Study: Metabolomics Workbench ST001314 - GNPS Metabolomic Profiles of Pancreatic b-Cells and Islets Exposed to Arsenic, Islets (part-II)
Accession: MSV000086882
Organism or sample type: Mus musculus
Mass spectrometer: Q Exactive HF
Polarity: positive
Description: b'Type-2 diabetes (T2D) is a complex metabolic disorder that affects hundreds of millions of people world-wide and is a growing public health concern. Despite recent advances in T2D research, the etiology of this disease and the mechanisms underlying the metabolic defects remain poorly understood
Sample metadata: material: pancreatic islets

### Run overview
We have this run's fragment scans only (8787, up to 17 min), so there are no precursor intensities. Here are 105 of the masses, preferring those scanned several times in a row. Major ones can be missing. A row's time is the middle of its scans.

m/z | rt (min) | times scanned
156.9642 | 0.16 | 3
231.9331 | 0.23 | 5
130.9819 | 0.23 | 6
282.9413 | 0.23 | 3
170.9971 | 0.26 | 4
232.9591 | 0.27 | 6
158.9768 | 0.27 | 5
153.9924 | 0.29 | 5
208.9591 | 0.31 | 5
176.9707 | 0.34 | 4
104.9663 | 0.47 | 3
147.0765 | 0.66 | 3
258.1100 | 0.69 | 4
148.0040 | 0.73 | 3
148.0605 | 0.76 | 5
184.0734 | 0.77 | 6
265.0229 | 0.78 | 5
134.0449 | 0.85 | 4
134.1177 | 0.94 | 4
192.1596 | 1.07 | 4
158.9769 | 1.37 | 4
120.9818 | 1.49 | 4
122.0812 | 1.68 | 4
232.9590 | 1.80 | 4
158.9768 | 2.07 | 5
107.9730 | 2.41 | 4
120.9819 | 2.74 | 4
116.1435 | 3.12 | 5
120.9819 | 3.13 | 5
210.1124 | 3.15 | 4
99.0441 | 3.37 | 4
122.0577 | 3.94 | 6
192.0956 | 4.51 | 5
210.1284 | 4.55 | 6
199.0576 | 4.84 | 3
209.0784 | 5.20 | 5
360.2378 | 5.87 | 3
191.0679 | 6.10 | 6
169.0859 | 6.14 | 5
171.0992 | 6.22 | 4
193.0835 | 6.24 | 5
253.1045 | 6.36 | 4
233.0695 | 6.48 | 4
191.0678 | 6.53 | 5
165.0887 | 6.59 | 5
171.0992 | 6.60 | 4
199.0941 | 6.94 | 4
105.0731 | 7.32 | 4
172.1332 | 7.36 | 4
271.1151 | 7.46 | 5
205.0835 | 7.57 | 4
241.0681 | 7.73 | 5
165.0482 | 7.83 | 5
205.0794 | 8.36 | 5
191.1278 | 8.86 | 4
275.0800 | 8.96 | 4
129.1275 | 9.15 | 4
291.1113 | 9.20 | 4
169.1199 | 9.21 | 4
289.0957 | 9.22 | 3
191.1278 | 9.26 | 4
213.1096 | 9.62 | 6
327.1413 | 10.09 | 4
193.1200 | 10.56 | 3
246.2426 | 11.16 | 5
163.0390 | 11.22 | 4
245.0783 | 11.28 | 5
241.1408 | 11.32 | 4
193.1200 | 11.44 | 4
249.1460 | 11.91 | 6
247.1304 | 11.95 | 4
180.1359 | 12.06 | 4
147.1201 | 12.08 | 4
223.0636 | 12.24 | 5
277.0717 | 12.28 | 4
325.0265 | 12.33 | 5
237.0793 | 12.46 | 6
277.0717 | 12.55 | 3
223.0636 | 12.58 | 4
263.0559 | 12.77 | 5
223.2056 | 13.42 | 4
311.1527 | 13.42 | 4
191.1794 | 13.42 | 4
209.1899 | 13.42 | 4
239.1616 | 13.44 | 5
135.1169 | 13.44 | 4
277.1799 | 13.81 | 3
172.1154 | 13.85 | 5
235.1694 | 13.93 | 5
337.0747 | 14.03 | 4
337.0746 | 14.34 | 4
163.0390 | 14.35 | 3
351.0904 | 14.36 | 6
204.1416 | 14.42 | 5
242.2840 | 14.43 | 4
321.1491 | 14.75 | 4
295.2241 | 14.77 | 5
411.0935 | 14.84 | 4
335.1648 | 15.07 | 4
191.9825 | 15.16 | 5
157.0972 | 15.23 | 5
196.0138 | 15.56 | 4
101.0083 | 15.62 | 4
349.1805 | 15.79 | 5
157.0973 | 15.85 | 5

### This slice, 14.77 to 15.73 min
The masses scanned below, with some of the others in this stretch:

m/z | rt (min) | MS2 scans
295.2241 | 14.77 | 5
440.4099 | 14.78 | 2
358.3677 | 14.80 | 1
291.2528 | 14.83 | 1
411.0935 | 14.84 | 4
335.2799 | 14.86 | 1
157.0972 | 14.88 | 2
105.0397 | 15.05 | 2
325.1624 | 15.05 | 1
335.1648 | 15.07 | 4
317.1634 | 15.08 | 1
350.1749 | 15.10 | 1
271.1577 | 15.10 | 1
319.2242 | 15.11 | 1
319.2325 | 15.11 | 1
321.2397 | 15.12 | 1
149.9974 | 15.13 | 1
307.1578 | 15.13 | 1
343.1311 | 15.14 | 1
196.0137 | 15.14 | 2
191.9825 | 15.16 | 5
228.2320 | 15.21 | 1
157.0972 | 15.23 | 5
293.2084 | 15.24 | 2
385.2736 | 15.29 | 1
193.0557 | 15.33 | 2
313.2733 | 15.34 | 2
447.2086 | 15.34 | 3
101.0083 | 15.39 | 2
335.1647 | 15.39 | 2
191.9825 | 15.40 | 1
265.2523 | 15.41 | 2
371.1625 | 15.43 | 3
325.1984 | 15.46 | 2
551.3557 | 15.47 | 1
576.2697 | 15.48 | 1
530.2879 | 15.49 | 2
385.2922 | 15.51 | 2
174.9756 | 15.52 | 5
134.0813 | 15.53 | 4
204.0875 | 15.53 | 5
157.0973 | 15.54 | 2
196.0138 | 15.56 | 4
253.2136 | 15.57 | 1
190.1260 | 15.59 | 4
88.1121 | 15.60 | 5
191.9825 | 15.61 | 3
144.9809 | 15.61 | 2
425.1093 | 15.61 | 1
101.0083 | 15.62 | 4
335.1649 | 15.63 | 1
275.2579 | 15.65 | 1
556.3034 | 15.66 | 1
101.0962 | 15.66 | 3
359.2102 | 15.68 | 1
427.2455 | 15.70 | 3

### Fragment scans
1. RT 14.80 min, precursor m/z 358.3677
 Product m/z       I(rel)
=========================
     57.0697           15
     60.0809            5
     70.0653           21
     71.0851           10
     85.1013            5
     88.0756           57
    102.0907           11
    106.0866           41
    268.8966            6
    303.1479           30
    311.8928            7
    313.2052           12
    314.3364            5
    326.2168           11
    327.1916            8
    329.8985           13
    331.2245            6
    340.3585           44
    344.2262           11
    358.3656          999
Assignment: The ion is C22H48NO2+. (p = 1.00).
Fragment ions: 57.0697 C4H9+ | 71.0851 C5H11+ | 85.1013 C6H13+ | 358.3656 precursor

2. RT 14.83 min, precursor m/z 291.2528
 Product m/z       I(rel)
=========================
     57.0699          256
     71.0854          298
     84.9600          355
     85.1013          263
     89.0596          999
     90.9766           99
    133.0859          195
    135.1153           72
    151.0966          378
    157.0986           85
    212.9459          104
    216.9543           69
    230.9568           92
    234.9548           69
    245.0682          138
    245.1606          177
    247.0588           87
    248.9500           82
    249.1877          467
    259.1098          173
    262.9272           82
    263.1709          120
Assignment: Likely formula C16H34O4 ([M+H]+, ion C16H35O4+). (p = 0.99).
Possible structures for C16H34O4 [M+H]+ (probability): 2-[2-(2-decoxyethoxy)ethoxy]ethanol, CCCCCCCCCCOCCOCCOCCO (48%) | not listed (52%)
Fragment ions: 57.0699 C4H9+ | 71.0854 C5H11+ | 85.1013 C6H13+ | 151.0966 C6H15O4+

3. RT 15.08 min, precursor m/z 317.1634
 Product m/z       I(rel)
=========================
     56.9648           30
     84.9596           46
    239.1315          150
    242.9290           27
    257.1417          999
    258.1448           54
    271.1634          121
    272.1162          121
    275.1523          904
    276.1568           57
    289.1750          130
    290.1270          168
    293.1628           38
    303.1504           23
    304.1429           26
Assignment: Precursor loses C2H2O to 275.1523, C2H4O2 to 257.1417.

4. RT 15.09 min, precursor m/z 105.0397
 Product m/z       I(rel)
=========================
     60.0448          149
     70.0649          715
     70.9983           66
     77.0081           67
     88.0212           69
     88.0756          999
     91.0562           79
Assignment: No annotation.

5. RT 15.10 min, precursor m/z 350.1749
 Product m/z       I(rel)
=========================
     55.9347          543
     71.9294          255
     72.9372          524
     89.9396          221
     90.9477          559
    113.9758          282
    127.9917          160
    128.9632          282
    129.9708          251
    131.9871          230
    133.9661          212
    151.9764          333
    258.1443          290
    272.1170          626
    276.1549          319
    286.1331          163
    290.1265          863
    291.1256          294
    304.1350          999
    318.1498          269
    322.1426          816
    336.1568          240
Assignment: Reads as iron adduct ion (FeC15H34O5+). A better scan would help confirm this. (p = 0.82)

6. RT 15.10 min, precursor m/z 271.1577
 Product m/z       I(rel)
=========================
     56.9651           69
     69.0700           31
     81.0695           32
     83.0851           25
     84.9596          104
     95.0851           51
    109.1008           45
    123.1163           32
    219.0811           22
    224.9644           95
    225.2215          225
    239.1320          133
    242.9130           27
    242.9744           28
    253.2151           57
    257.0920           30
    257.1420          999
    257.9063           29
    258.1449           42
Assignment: Precursor loses CH4O to 239.1320.

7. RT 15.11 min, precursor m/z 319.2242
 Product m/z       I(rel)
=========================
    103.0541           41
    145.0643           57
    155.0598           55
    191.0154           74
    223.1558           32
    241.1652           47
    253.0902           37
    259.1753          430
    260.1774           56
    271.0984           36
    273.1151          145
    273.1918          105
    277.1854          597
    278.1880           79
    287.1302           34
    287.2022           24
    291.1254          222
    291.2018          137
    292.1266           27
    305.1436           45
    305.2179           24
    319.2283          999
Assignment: No annotation.

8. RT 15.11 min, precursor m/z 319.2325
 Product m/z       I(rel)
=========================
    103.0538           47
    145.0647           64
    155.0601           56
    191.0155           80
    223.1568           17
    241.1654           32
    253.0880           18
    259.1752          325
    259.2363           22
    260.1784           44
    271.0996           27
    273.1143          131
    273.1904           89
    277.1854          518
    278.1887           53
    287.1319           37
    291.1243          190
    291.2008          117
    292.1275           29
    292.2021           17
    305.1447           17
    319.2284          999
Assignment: Precursor loses C2H4 to 291.2008, C3H6 to 277.1854, C2H6O to 273.1904.

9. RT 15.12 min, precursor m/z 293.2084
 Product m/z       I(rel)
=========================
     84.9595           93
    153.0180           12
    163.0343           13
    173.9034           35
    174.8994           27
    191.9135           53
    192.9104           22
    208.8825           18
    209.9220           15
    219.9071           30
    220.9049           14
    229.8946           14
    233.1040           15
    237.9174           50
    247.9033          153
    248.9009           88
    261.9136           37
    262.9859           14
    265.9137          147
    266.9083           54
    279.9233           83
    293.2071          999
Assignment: Likely inorganic or metal-containing ion. (p = 0.80)

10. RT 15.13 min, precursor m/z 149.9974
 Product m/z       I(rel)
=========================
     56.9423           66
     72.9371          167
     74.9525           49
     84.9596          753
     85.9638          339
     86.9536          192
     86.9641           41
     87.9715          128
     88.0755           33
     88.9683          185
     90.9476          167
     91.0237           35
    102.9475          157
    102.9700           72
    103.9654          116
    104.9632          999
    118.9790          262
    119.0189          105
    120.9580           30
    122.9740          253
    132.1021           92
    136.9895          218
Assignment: Likely inorganic or metal-containing ion. (p = 0.80)

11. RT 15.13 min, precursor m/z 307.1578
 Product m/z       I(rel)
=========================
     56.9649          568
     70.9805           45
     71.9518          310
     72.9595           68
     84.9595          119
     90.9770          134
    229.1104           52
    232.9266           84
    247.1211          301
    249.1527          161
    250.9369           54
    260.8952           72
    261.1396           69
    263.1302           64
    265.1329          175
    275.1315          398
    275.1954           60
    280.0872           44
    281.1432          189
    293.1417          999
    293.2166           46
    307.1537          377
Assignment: Reads as calcium adduct ion (CaC17H26NNa+). (p = 0.51)

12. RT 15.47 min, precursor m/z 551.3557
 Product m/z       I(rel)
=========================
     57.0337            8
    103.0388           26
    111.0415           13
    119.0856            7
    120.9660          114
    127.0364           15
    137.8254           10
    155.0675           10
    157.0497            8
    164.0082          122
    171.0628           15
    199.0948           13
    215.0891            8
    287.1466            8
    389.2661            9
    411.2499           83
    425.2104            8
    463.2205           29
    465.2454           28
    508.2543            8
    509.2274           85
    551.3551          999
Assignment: Not annotated.

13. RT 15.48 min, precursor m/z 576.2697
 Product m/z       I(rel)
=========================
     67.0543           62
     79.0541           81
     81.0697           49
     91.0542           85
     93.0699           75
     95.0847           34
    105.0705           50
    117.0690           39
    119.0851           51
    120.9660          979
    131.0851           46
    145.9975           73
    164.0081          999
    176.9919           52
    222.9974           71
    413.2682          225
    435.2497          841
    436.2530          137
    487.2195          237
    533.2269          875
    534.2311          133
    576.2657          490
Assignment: Precursor loses C2H8NO4P to 435.2497.

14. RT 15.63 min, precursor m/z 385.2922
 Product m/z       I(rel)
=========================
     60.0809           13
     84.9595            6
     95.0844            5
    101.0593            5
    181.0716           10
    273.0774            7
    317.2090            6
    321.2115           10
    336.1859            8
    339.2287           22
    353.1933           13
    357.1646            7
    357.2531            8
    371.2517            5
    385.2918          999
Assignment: The ion is C20H42NaO5+. Another ion of the same compound would help confirm this.

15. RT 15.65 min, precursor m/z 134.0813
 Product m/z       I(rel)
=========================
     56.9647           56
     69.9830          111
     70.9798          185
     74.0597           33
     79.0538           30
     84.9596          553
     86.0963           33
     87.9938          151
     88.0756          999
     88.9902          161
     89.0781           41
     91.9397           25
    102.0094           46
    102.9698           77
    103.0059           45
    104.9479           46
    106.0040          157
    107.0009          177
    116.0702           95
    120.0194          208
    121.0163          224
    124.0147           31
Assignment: Likely formula C5H11NO3 ([M+H]+, ion C5H12NO3+). Some main peaks are unassigned, so the spectrum may be mixed.

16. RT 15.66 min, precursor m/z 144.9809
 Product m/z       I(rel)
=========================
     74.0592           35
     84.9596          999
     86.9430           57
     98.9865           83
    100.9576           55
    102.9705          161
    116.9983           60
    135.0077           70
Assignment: Likely inorganic or metal-containing ion. (p = 0.80)

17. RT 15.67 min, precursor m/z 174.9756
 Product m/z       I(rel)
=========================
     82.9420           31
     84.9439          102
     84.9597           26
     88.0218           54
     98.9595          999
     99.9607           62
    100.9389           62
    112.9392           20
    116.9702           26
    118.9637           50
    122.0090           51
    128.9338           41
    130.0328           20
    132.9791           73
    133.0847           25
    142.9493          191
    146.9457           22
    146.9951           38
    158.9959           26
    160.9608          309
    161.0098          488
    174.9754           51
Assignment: Likely inorganic or metal-containing ion. (p = 0.80)

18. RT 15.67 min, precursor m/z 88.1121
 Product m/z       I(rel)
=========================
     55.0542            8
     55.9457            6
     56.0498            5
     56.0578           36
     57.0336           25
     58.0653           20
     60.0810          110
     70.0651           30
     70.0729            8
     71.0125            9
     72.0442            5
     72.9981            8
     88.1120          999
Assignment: Likely formula C5H13N ([M+H]+, ion C5H14N+). (p = 0.89). Likely class: Organonitrogen compounds.
Possible structures for C5H13N [M+H]+ (probability): N-ethylpropan-1-amine, CCCNCC (19%) | N,N-Diethylmethylamine, CCN(C)CC (10%) | N-ethylpropan-2-amine, CCNC(C)C (4%) | Isoamylamine, CC(C)CCN (4%) | Pentylamine, CCCCCN (4%) | not listed (59%)
Fragment ions: 58.0653 C3H8N+ (C2H6 lost) | 60.0810 C3H10N+ (C2H4 lost) | 88.1120 precursor

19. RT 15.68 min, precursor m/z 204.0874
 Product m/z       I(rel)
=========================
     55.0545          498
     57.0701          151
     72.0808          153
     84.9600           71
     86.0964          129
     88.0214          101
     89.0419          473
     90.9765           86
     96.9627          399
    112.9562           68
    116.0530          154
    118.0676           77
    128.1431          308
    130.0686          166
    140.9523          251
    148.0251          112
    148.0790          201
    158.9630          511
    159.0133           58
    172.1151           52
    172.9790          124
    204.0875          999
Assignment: The ion is C9H18NS2+. Another ion of the same compound would help confirm this. (p = 0.95).
Fragment ions: 55.0545 C4H7+ | 57.0701 C4H9+ | 72.0808 C4H10N+ | 86.0964 C5H12N+ | 88.0214 C3H6NS+ | 89.0419 C4H9S+ | 116.0530 C5H10NS+ (C4H8S lost) | 118.0676 C5H12NS+ (C4H6S lost) | 128.1431 C8H18N+ (CS2 lost) | 130.0686 C6H12NS+ (C3H6S lost) | 148.0251 C5H10NS2+ (C4H8 lost) | 172.1151 C9H18NS+ (S lost) | 204.0875 precursor

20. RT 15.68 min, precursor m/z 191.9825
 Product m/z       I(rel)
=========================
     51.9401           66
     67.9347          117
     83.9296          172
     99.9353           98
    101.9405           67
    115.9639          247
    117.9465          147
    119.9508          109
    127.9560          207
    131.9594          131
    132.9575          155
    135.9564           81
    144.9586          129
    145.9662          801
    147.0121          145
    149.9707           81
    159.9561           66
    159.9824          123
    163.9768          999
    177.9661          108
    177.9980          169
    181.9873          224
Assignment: Likely inorganic or metal-containing ion. (p = 0.80)

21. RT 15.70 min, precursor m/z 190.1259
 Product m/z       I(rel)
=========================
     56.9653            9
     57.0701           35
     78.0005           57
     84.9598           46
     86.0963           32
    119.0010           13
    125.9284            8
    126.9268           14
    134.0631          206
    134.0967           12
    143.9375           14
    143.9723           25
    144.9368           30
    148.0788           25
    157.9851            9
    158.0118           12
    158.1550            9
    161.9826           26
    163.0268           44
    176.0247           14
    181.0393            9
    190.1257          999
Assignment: Ion formula probably C9H20NOS+. (p = 0.82).
Fragment ions: 57.0701 C4H9+ | 78.0005 CH4NOS+ | 86.0963 C5H12N+ | 134.0631 C5H12NOS+ (C4H8 lost) | 148.0788 C6H14NOS+ (C3H6 lost) | 190.1257 precursor

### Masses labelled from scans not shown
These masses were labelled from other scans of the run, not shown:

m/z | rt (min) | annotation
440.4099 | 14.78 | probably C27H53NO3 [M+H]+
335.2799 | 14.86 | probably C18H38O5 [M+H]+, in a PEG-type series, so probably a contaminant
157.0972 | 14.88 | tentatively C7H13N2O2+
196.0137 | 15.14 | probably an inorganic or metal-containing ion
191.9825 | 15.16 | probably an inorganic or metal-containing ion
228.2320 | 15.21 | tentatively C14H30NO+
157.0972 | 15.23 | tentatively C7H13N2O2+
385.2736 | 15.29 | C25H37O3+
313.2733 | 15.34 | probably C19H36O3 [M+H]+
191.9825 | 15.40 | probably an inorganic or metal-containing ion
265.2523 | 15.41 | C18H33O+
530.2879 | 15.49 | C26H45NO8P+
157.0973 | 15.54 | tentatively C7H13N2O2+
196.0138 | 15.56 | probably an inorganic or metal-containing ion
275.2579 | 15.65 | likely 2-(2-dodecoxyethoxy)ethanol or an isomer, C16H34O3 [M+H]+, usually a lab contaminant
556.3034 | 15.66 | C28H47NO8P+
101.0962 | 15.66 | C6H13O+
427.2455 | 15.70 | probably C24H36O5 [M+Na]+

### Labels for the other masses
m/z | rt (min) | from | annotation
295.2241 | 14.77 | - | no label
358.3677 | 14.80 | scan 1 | C22H48NO2+
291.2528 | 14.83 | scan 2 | probably C16H34O4 [M+H]+, in a PEG-type series, so probably a contaminant
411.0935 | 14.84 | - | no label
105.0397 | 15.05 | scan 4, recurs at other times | no label (perhaps background, or a peak's tail)
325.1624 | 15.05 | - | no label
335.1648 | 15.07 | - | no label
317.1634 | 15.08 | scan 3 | no label
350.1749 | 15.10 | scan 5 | probably an iron adduct ion
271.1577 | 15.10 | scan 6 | no label
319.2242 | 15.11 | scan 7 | no label
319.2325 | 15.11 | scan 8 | no label
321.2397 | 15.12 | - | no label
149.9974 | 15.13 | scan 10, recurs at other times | probably an inorganic or metal-containing ion (perhaps background, or a peak's tail)
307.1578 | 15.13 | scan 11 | probably a calcium adduct ion
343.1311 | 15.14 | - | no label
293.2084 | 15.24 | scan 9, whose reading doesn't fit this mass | no label
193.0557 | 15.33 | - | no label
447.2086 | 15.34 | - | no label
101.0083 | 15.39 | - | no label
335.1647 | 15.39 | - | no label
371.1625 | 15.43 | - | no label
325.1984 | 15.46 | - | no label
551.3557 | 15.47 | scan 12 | no label
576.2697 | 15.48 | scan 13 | no label
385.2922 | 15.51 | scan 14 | probably C20H42NaO5+
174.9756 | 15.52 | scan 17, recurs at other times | probably an inorganic or metal-containing ion (perhaps background, or a peak's tail)
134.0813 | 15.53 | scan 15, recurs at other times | probably C5H11NO3 [M+H]+ (the spectrum may be mixed) (perhaps background, or a peak's tail)
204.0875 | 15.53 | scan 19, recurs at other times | probably C9H18NS2+ (perhaps background, or a peak's tail)
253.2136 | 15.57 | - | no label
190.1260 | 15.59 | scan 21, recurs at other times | tentatively C9H20NOS+ (perhaps background, or a peak's tail)
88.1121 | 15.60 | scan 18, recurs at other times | probably C5H13N [M+H]+ (perhaps background, or a peak's tail)
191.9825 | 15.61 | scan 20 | probably an inorganic or metal-containing ion
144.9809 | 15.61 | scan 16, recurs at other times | probably an inorganic or metal-containing ion (perhaps background, or a peak's tail)
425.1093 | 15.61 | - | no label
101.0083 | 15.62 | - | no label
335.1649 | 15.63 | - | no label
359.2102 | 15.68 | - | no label